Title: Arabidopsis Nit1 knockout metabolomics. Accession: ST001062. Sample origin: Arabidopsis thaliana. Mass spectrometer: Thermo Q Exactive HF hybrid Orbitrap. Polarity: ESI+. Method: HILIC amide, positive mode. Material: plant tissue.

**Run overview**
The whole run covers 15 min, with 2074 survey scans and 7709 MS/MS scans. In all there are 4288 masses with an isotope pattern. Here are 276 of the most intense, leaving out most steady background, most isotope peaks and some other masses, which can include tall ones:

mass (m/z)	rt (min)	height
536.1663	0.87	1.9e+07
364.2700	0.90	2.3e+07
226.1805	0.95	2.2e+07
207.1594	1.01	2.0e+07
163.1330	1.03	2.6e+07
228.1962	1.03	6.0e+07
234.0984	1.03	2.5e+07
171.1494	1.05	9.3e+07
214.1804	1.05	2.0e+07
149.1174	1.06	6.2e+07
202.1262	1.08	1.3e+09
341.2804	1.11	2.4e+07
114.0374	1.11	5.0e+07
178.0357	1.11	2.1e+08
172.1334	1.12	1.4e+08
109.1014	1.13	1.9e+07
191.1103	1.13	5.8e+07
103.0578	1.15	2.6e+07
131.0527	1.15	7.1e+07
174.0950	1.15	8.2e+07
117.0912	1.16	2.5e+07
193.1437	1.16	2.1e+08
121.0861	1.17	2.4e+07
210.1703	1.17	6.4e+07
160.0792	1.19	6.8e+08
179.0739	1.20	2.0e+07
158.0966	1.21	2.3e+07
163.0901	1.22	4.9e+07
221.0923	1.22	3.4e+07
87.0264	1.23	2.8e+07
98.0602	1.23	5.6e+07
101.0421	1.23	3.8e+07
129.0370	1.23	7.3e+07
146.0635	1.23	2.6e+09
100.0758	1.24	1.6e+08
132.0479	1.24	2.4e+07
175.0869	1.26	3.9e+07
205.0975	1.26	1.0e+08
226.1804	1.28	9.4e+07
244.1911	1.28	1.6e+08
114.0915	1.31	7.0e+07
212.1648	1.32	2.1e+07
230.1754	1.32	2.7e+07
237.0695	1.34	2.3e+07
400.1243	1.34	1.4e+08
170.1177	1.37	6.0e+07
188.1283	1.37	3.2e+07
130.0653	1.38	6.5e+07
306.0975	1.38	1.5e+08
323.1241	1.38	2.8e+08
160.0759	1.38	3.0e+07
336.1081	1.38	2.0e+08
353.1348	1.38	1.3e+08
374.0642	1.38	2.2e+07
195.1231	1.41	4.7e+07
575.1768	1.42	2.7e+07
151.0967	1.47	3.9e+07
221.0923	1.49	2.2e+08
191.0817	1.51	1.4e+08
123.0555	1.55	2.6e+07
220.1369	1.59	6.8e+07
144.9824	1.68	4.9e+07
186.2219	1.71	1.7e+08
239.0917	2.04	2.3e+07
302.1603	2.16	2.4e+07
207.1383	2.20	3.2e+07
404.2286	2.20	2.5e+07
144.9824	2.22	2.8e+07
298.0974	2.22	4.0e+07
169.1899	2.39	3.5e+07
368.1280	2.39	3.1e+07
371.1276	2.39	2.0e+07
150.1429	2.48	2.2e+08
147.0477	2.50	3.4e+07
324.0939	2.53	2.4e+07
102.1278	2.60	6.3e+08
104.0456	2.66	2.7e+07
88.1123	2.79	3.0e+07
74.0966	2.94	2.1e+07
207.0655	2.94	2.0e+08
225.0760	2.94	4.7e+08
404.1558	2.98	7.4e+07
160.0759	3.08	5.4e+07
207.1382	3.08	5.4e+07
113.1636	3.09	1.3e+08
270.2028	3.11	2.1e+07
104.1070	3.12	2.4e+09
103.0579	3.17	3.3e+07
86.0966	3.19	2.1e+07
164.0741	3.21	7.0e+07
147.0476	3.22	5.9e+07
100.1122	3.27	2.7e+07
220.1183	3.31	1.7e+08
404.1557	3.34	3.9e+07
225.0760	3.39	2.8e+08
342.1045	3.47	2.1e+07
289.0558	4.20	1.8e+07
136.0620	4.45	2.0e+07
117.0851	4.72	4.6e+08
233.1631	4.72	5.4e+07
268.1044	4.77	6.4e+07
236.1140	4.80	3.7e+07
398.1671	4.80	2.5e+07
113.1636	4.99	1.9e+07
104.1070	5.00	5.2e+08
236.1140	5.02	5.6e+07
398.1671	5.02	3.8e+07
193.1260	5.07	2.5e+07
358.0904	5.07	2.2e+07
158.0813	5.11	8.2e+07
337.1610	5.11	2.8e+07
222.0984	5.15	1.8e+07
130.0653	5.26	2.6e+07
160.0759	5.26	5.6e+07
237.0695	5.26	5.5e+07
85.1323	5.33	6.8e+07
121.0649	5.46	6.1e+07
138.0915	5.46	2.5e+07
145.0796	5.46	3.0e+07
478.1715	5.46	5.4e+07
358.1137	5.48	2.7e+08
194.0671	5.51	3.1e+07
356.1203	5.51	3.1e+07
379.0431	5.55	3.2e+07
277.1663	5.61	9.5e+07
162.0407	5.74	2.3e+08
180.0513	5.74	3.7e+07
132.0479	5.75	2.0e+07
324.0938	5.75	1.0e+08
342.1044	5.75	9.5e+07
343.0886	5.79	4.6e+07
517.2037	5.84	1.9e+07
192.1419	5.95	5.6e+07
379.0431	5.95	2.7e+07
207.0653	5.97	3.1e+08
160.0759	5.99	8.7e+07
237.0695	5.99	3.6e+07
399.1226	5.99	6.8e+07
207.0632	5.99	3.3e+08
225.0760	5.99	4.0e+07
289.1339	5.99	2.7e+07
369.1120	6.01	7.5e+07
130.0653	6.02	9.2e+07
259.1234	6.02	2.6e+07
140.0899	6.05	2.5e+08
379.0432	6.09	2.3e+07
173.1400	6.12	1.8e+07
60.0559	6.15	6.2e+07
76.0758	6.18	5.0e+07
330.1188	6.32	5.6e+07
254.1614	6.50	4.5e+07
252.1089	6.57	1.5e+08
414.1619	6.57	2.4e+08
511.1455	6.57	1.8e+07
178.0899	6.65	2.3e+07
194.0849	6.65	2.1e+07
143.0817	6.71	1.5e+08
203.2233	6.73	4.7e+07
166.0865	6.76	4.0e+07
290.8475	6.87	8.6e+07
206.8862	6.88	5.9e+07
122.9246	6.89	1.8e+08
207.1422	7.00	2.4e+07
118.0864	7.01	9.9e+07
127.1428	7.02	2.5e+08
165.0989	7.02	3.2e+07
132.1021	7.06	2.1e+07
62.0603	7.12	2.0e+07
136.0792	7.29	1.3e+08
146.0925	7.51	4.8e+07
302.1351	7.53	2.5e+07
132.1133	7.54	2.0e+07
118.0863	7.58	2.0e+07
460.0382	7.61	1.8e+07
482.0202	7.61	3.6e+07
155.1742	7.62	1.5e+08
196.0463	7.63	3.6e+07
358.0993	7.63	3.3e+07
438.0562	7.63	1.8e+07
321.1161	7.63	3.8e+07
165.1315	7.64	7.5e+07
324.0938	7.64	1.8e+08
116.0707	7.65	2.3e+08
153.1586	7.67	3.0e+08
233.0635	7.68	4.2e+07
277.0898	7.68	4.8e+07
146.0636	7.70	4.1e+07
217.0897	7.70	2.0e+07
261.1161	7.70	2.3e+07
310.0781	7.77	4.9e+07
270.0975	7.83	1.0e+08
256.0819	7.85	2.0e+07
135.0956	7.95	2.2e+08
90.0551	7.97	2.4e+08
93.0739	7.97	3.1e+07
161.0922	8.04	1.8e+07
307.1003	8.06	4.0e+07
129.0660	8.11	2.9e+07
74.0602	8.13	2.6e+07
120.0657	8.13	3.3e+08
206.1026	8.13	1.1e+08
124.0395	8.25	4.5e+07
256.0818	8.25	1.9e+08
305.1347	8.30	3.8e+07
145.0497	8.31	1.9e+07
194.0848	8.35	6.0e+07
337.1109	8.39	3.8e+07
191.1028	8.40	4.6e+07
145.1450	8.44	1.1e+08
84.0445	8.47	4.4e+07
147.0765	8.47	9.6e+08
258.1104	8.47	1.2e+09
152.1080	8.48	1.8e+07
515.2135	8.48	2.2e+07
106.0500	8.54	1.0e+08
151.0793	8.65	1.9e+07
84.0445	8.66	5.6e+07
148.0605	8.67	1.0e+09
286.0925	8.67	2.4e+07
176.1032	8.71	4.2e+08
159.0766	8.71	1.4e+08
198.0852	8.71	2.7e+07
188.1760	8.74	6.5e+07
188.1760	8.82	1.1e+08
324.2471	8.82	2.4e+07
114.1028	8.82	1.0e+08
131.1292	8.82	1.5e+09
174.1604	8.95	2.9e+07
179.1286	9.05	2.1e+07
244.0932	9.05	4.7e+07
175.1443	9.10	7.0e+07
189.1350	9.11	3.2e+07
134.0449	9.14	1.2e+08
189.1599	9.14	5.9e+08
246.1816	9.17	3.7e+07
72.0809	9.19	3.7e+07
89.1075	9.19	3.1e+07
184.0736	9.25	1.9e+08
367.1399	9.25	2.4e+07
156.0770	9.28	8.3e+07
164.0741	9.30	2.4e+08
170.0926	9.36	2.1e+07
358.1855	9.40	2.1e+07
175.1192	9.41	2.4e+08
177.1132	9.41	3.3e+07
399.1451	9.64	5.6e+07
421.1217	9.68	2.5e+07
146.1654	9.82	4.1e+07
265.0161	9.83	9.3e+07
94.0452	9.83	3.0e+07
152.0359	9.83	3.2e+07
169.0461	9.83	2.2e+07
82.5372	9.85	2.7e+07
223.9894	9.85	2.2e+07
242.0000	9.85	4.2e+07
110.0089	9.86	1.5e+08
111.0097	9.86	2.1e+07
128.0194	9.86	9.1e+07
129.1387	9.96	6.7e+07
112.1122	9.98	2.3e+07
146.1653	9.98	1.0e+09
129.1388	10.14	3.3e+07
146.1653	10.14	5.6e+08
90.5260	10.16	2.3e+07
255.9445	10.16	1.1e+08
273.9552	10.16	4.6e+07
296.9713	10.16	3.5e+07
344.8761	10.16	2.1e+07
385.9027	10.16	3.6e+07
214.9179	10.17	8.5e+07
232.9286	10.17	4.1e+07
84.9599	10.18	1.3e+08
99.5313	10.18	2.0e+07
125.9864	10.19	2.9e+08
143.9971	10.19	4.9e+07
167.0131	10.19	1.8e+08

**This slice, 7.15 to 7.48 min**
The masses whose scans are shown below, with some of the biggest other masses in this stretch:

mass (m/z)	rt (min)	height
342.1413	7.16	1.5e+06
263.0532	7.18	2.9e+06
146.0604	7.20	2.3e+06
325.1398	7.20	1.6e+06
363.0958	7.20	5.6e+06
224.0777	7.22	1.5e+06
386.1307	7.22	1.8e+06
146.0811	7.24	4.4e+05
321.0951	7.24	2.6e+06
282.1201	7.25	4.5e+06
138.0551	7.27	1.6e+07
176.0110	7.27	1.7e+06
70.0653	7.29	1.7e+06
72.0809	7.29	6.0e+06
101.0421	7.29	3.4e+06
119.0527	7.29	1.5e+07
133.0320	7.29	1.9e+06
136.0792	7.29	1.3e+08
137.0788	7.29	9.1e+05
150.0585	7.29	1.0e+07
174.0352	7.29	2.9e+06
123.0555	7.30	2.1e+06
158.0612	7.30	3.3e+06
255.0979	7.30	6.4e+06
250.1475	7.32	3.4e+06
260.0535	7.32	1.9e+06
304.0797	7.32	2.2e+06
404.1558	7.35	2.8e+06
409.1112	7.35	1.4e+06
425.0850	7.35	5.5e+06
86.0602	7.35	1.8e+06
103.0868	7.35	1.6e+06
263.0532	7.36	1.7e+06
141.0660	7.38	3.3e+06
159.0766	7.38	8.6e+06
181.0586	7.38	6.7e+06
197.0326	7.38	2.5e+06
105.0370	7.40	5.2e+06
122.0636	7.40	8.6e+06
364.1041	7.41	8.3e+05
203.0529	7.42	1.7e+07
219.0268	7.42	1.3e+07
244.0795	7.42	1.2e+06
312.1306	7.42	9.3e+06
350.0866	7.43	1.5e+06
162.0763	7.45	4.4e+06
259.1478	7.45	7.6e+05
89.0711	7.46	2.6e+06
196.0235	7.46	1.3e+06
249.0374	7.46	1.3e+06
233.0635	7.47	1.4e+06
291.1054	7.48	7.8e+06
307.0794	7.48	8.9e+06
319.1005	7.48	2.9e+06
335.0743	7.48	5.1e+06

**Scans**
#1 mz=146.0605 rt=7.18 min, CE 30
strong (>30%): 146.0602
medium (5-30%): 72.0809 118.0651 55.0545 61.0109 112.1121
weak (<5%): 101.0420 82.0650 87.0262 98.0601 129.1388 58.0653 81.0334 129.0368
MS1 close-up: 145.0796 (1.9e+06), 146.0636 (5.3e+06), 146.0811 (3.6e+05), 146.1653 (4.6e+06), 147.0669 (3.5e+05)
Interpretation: The ion is C9H8NO+. A better scan would help confirm this. The spectrum may be mixed.

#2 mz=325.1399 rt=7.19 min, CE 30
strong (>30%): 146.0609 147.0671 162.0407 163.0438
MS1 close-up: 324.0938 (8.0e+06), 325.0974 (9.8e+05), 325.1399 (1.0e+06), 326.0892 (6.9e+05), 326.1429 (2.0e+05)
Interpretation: The ion is C15H21N2O6+. A better scan would help confirm this. Estimated probability 0.93.
Assigned peaks:
- 162.0407 C5H8NO5+
- 146.0609 C9H8NO+
Candidates for C15H17NO6 [M+NH4]+, with the chance of each:
- beta-glucosyl-8-hydroxyquinoline, OCC1OC(Oc2cccc3cccnc23)C(O)C(O)C1O, p=0.11
- not listed, p=0.89

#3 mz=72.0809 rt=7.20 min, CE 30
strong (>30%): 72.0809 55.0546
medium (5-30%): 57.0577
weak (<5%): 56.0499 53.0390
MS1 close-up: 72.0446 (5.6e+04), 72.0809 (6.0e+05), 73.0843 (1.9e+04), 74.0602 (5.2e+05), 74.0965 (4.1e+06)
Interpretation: The ion is C4H10N+. Estimated probability 1.00.
Assigned peaks:
- 72.0809 C4H10N+ precursor
- 56.0499 C3H6N+ (loss of CH4)
- 55.0546 C4H7+ (loss of NH3)

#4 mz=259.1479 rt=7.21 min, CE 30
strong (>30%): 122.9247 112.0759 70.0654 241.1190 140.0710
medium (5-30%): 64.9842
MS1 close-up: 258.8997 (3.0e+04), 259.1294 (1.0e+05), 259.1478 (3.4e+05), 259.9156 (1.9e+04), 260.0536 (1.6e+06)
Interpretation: The ion is C12H23N2O2S+. Another ion of the same compound would help confirm this. Estimated probability 0.90.
Assigned peaks:
- 140.0710 C7H10NO2+
- 112.0759 C6H10NO+
- 70.0654 C4H8N+

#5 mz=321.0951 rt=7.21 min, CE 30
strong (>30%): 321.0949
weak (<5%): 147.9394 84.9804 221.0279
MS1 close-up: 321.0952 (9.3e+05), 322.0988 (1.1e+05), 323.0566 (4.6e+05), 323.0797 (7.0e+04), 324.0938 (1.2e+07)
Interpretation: The ion is C11H22KO8+. Another ion of the same compound would help confirm this.

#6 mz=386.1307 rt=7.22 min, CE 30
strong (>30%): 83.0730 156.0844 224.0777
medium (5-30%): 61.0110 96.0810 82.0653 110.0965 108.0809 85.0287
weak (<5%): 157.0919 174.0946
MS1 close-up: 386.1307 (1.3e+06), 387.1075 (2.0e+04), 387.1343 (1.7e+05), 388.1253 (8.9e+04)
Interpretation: Ion C14H28NO7S2+, likely [M+H]+ of C14H27NO7S2; structure open. Estimated probability 0.83. Class: Organooxygen compounds.
Assigned peaks:
- 224.0777 C8H18NO2S2+
- 174.0946 C8H16NOS+
- 156.0844 C8H14NS+
- 110.0965 C7H12N+
- 108.0809 C7H10N+
- 96.0810 C6H10N+
- 85.0287 C4H5O2+
- 82.0653 C5H8N+
- 61.0110 C2H5S+
Candidates for C14H27NO7S2 [M+H]+, with the chance of each:
- CS(=O)CCCCCCC(=NO)SC1OC(CO)C(O)C(O)C1O, p=0.16
- CSCCCCCCC(=NO)S(=O)C1OC(CO)C(O)C(O)C1O (in silico), p=0.04
- not listed, p=0.80

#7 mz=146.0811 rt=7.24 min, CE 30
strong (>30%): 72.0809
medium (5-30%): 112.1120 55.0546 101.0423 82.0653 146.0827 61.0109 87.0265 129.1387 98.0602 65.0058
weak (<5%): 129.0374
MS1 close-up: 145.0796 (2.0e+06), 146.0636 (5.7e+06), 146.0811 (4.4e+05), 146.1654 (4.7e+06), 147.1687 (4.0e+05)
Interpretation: Ion C6H12NO3+, likely [M+H]+ of C6H11NO3; structure open. Estimated probability 0.88. Class: Carboxylic acids and derivatives. The spectrum may be mixed.
Assigned peaks:
- 146.0827 C6H12NO3+ precursor
- 98.0602 C5H8NO+ (loss of CH4O2)
- 82.0653 C5H8N+ (loss of CH2O2 + H2O)
- 72.0809 C4H10N+ (loss of C2H2O3)
- 55.0546 C4H7+ (loss of C2H5NO3)

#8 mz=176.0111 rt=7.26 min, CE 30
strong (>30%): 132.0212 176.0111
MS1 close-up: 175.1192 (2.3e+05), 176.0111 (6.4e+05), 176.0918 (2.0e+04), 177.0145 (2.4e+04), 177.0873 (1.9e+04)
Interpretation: Ion C7H7KNO2+, likely [M+K]+ of C7H7NO2; structure open. Another ion of the same compound would help confirm this. Estimated probability 0.76.
Assigned peaks:
- 176.0111 C7H7KNO2+ precursor
- 132.0212 C6H7KN+ (loss of CO2)

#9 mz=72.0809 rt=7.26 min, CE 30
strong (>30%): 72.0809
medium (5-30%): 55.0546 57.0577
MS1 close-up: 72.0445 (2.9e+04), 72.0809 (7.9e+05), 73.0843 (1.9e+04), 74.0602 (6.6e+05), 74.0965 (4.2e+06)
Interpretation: Ion C4H10N+, likely [M+H]+ of C4H9N; structure open. Estimated probability 0.92.
Assigned peaks:
- 72.0809 C4H10N+ precursor
- 55.0546 C4H7+ (loss of NH3)
Candidates, with the chance of each:
- Pyrrolidine, C1CCNC1 as [M+H]+, p=0.25
- 1-amino-2-methylpropan-2-ol, CC(C)(O)CN as [M+H-H2O]+, p=0.05
- not listed, p=0.70

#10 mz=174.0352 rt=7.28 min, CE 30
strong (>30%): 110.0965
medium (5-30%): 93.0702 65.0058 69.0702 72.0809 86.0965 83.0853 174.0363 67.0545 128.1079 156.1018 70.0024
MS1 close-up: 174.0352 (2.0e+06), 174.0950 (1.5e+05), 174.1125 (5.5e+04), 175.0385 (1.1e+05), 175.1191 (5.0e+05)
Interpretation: The ion is C5H13KNOS+. Another ion of the same compound would help confirm this.

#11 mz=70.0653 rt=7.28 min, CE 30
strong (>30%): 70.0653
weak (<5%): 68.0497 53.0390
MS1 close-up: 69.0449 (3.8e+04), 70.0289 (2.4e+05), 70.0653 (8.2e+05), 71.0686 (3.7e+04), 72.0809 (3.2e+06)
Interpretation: The ion is C4H8N+.

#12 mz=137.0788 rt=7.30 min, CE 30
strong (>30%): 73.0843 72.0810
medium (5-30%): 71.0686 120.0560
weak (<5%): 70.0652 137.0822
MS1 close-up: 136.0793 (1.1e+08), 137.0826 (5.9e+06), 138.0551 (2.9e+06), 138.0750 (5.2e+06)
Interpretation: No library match. No confident formula. Low-mass fragments fit 72.0810 C4H10N+. The spectrum may be mixed.

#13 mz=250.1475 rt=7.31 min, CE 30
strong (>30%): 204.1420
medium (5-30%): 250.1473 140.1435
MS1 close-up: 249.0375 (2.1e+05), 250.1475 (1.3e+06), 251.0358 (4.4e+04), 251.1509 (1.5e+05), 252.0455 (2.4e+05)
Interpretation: [M+H]+ of C11H23NO3S; best candidate, uncertain: (9-amino-9-carboxynonyl)-methyl-oxidosulfanium, C[S+]([O-])CCCCCCCCC(N)C(=O)O. Estimated probability 0.51. Class: Carboxylic acids and derivatives.
Assigned peaks:
- 250.1473 C11H24NO3S+ precursor
- 204.1420 C10H22NOS+ (loss of CH2O2)
- 140.1435 C9H18N+
Candidates for C11H23NO3S [M+H]+, with the chance of each:
- (9-amino-9-carboxynonyl)-methyl-oxidosulfanium, C[S+]([O-])CCCCCCCCC(N)C(=O)O, p=0.51
- N-hydroxyhexahomomethionine, CSCCCCCCCCC(NO)C(=O)O, p=0.03
- not listed, p=0.46

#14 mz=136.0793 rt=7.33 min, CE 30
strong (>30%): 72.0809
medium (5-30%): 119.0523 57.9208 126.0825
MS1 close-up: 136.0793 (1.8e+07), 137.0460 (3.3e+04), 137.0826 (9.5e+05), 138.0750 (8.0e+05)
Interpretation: Elutes with scan 10, and the two masses fit one molecule, C5H13NOS, as [M+K]+ there and [M+H]+ here. The ion is then C5H14NOS+.
Assigned peaks:
- 119.0523 C5H11OS+ (loss of NH3)
- 72.0809 C4H10N+ (loss of CH4OS)
Candidates for C5H13NOS [M+H]+, with the chance of each:
- 1-methylsulfinylbutan-1-amine, CCCC(N)S(C)=O, p=0.07
- 4-methylsulfinylbutan-1-amine, CS(=O)CCCCN, p=0.05
- not listed, p=0.88

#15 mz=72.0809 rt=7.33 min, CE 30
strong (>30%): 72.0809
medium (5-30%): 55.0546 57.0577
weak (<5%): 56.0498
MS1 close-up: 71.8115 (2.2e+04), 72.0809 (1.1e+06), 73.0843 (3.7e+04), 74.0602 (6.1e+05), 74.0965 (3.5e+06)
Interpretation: Tentative composition C4H10N+. Estimated probability 0.87.
Assigned peaks:
- 72.0809 C4H10N+ precursor
- 56.0498 C3H6N+ (loss of CH4)
- 55.0546 C4H7+ (loss of NH3)

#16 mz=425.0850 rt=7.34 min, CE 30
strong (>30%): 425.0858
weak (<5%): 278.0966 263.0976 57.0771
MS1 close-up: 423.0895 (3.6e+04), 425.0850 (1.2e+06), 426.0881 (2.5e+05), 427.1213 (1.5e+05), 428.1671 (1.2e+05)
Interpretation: The ion is C17H22KO10+. Another ion of the same compound would help confirm this.

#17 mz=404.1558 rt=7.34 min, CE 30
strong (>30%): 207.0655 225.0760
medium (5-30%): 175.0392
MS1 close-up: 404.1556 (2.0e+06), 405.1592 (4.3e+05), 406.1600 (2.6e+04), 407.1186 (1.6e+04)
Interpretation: Tentatively Sinapic acid O-glucoside, COc1cc(C=CC(=O)O)cc(OC)c1OC1OC(CO)C(O)C(O)C1O or a related isomer (C17H22O10, [M+NH4]+). Estimated probability 0.52. Class: Organooxygen compounds.
Assigned peaks:
- 225.0760 C11H13O5+
- 207.0655 C11H11O4+
- 175.0392 C10H7O3+
Candidates for C17H22O10 [M+NH4]+, with the chance of each:
- Sinapic acid O-glucoside, COc1cc(C=CC(=O)O)cc(OC)c1OC1OC(CO)C(O)C(O)C1O, p=0.26
- Sinapoylhexoside, COc1cc(C=CC(=O)OC2OC(CO)C(O)C(O)C2O)cc(OC)c1O, p=0.26
- not listed, p=0.48

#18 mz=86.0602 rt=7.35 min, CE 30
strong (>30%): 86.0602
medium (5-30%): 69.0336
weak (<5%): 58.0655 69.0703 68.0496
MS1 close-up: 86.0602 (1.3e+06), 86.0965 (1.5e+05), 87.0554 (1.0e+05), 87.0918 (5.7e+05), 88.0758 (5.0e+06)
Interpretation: Tentatively 2-Pyrrolidinone, OC1=NCCC1 or a related isomer (C4H7NO, [M+H]+). Estimated probability 0.66.
Assigned peaks:
- 86.0602 C4H8NO+ precursor
- 69.0336 C4H5O+ (loss of NH3)
- 68.0496 C4H6N+ (loss of H2O)
- 58.0655 C3H8N+ (loss of CO)
Candidates, with the chance of each:
- 2-Pyrrolidinone, OC1=NCCC1 as [M+H]+, p=0.36
- gamma-Aminobutyric acid, NCCCC(=O)O as [M+H-H2O]+, p=0.05
- not listed, p=0.59

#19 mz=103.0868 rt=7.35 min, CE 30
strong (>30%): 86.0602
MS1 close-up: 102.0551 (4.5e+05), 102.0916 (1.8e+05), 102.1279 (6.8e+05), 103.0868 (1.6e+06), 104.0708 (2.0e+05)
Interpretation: [M+H]+ of C4H10N2O, probably Gabamide, NCCCC(N)=O. Estimated probability 0.79. Class: Carboxylic acids and derivatives.
Assigned peaks:
- 86.0602 C4H8NO+ (loss of NH3)
Candidates for C4H10N2O [M+H]+, with the chance of each:
- Gabamide, NCCCC(N)=O, p=0.79
- not listed, p=0.21

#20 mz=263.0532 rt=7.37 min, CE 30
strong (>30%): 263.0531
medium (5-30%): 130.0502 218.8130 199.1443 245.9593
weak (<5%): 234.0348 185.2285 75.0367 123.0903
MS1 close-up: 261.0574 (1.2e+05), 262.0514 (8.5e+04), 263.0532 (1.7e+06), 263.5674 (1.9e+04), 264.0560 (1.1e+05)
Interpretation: Tentative composition C6H16O9P+.

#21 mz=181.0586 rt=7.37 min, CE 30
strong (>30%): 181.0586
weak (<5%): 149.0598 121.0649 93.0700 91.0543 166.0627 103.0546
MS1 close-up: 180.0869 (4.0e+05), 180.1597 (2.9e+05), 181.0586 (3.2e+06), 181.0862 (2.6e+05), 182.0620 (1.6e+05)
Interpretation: The ion is C6H10N2NaO3+. Another ion of the same compound would help confirm this.

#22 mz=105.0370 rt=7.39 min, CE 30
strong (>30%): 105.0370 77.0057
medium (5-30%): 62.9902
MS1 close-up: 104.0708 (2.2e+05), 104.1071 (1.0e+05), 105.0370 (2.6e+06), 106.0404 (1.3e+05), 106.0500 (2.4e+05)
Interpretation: Ion C4H9OS+, likely [M+H]+ of C4H8OS; structure open. Estimated probability 0.89.
Assigned peaks:
- 105.0370 C4H9OS+ precursor
- 77.0057 C2H5OS+ (loss of C2H4)
- 62.9902 CH3OS+ (loss of C3H6)
Candidates for C4H8OS [M+H]+, with the chance of each:
- tetrahydrothiophene 1-oxide, O=S1CCCC1, p=0.38
- not listed, p=0.62

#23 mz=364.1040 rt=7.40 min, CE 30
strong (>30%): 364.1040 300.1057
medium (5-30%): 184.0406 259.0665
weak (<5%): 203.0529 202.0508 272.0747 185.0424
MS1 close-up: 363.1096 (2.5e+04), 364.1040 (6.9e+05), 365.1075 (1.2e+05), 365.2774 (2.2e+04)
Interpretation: Ion C12H23NNaO8S+, likely [M+Na]+ of C12H23NO8S; structure open. Estimated probability 0.83.
Assigned peaks:
- 364.1040 C12H23NNaO8S+ precursor
- 300.1057 C11H19NNaO7+ (loss of CH4OS)
- 272.0747 C9H15NNaO7+ (loss of C3H8OS)
- 203.0529 C6H12NaO6+
- 202.0508 C6H13NNaO3S+
- 184.0406 C6H11NNaO2S+
Candidates for C12H23NO8S [M+Na]+, with the chance of each:
- C[S+]([O-])CCCC(N)C(=O)OC1OC(CO)C(O)C(O)C1O (in silico), p=0.15
- not listed, p=0.85

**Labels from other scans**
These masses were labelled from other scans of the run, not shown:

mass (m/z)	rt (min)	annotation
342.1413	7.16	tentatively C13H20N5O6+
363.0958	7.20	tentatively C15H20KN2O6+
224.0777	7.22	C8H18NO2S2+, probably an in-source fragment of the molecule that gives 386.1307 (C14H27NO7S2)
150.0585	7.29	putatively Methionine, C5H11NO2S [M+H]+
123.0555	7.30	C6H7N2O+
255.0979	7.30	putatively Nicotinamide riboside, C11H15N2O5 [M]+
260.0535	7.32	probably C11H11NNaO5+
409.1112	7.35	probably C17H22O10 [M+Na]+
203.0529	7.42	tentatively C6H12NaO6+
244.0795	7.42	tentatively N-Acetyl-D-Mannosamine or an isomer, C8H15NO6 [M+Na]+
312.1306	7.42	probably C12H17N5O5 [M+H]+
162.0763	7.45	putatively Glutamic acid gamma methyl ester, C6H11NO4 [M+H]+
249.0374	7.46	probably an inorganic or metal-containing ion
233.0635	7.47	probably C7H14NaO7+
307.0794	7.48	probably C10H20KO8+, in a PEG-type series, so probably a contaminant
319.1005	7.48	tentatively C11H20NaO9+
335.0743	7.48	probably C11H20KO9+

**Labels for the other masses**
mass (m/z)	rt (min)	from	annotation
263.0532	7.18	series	probably a PEG-type polymer or detergent, in a series 44.026 Da apart in neutral mass
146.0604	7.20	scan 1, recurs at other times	probably C9H8NO+ (the spectrum may be mixed) (perhaps background, or a peak's tail)
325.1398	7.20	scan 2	probably C15H21N2O6+
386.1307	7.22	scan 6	probably C14H27NO7S2 [M+H]+
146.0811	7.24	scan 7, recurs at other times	probably C6H11NO3 [M+H]+ (the spectrum may be mixed) (perhaps background, or a peak's tail)
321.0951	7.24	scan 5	probably C11H22KO8+
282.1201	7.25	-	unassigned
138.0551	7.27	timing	probably [M+H]+ of the molecule that gives 176.0110 (C7H7NO2)
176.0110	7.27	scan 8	probably C7H7NO2 [M+K]+
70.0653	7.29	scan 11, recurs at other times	probably C4H8N+ (perhaps background, or a peak's tail)
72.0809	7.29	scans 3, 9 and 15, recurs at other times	probably C4H9N [M+H]+ (perhaps background, or a peak's tail)
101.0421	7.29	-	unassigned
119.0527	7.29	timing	probably [M+H-NH3]+ of the molecule that gives 136.0792 (C5H13NOS)
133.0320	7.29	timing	probably [M+H-NH3]+ of the molecule that gives 150.0585 (putatively Methionine)
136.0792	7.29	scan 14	probably C5H13NOS [M+H]+
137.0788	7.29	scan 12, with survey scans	probably an isotope peak of 136.0792
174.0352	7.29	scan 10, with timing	probably [M+K]+ of the molecule that gives 136.0792 (C5H13NOS)
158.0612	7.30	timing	probably [M+Na]+ of the molecule that gives 136.0792 (C5H13NOS)
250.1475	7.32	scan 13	tentatively (9-amino-9-carboxynonyl)-methyl-oxidosulfanium, C11H23NO3S [M+H]+
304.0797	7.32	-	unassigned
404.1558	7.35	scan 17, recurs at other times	tentatively Sinapic acid O-glucoside or an isomer, C17H22O10 [M+NH4]+ (perhaps background, or a peak's tail)
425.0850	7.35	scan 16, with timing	probably [M+K]+ of the molecule that gives 409.1112 (C17H22O10)
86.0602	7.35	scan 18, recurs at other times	tentatively 2-Pyrrolidinone or an isomer, C4H7NO [M+H]+ (perhaps background, or a peak's tail)
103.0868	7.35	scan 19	likely Gabamide, C4H10N2O [M+H]+
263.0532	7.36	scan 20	tentatively C6H16O9P+, in a PEG-type series, so probably a contaminant
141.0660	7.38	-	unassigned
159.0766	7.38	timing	probably [M+H]+ of the molecule that gives 181.0586 (C6H10N2O3)
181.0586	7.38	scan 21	probably C6H10N2NaO3+, which with 159.0766 and 197.0326 fits [M+Na]+ of C6H10N2O3
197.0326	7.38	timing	probably [M+K]+ of the molecule that gives 181.0586 (C6H10N2O3)
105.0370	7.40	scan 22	probably C4H8OS [M+H]+
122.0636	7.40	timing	probably [M+NH4]+ of the molecule that gives 105.0370 (C4H8OS)
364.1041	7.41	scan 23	probably C12H23NO8S [M+Na]+
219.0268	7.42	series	probably a PEG-type polymer or detergent, in a series 44.026 Da apart in neutral mass
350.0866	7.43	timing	probably [M+K]+ of the molecule that gives 312.1306 (C12H17N5O5)
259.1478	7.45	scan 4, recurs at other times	probably C12H23N2O2S+ (perhaps background, or a peak's tail)
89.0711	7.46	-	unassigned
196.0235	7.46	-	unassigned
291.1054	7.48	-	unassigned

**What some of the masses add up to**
- At 7.22 min, 2 masses probably come from one molecule, C14H27NO7S2: 386.1307 [M+H]+ and 224.0777 fragment.
- At 7.27 min, 2 masses probably come from one molecule, C7H7NO2: 176.0110 [M+K]+ and 138.0551 [M+H]+.
- At 7.29 min, 2 masses probably come from one molecule, putatively Methionine (C5H11NO2S): 150.0585 [M+H]+ and 133.0320 [M+H-NH3]+.
- At 7.29 min, 4 masses probably come from one molecule, C5H13NOS: 136.0792 [M+H]+, 158.0612 [M+Na]+, 174.0352 [M+K]+ and 119.0527 [M+H-NH3]+.
- At 7.35 min, 2 masses probably come from one molecule, C17H22O10: 409.1112 [M+Na]+ and 425.0850 [M+K]+.
- At 7.38 min, 3 masses probably come from one molecule, C6H10N2O3: 181.0586 [M+Na]+, 159.0766 [M+H]+ and 197.0326 [M+K]+.
- At 7.40 min, 2 masses probably come from one molecule, C4H8OS: 105.0370 [M+H]+ and 122.0636 [M+NH4]+.
- At 7.42 min, 2 masses probably come from one molecule, C12H17N5O5: 312.1306 [M+H]+ and 350.0866 [M+K]+.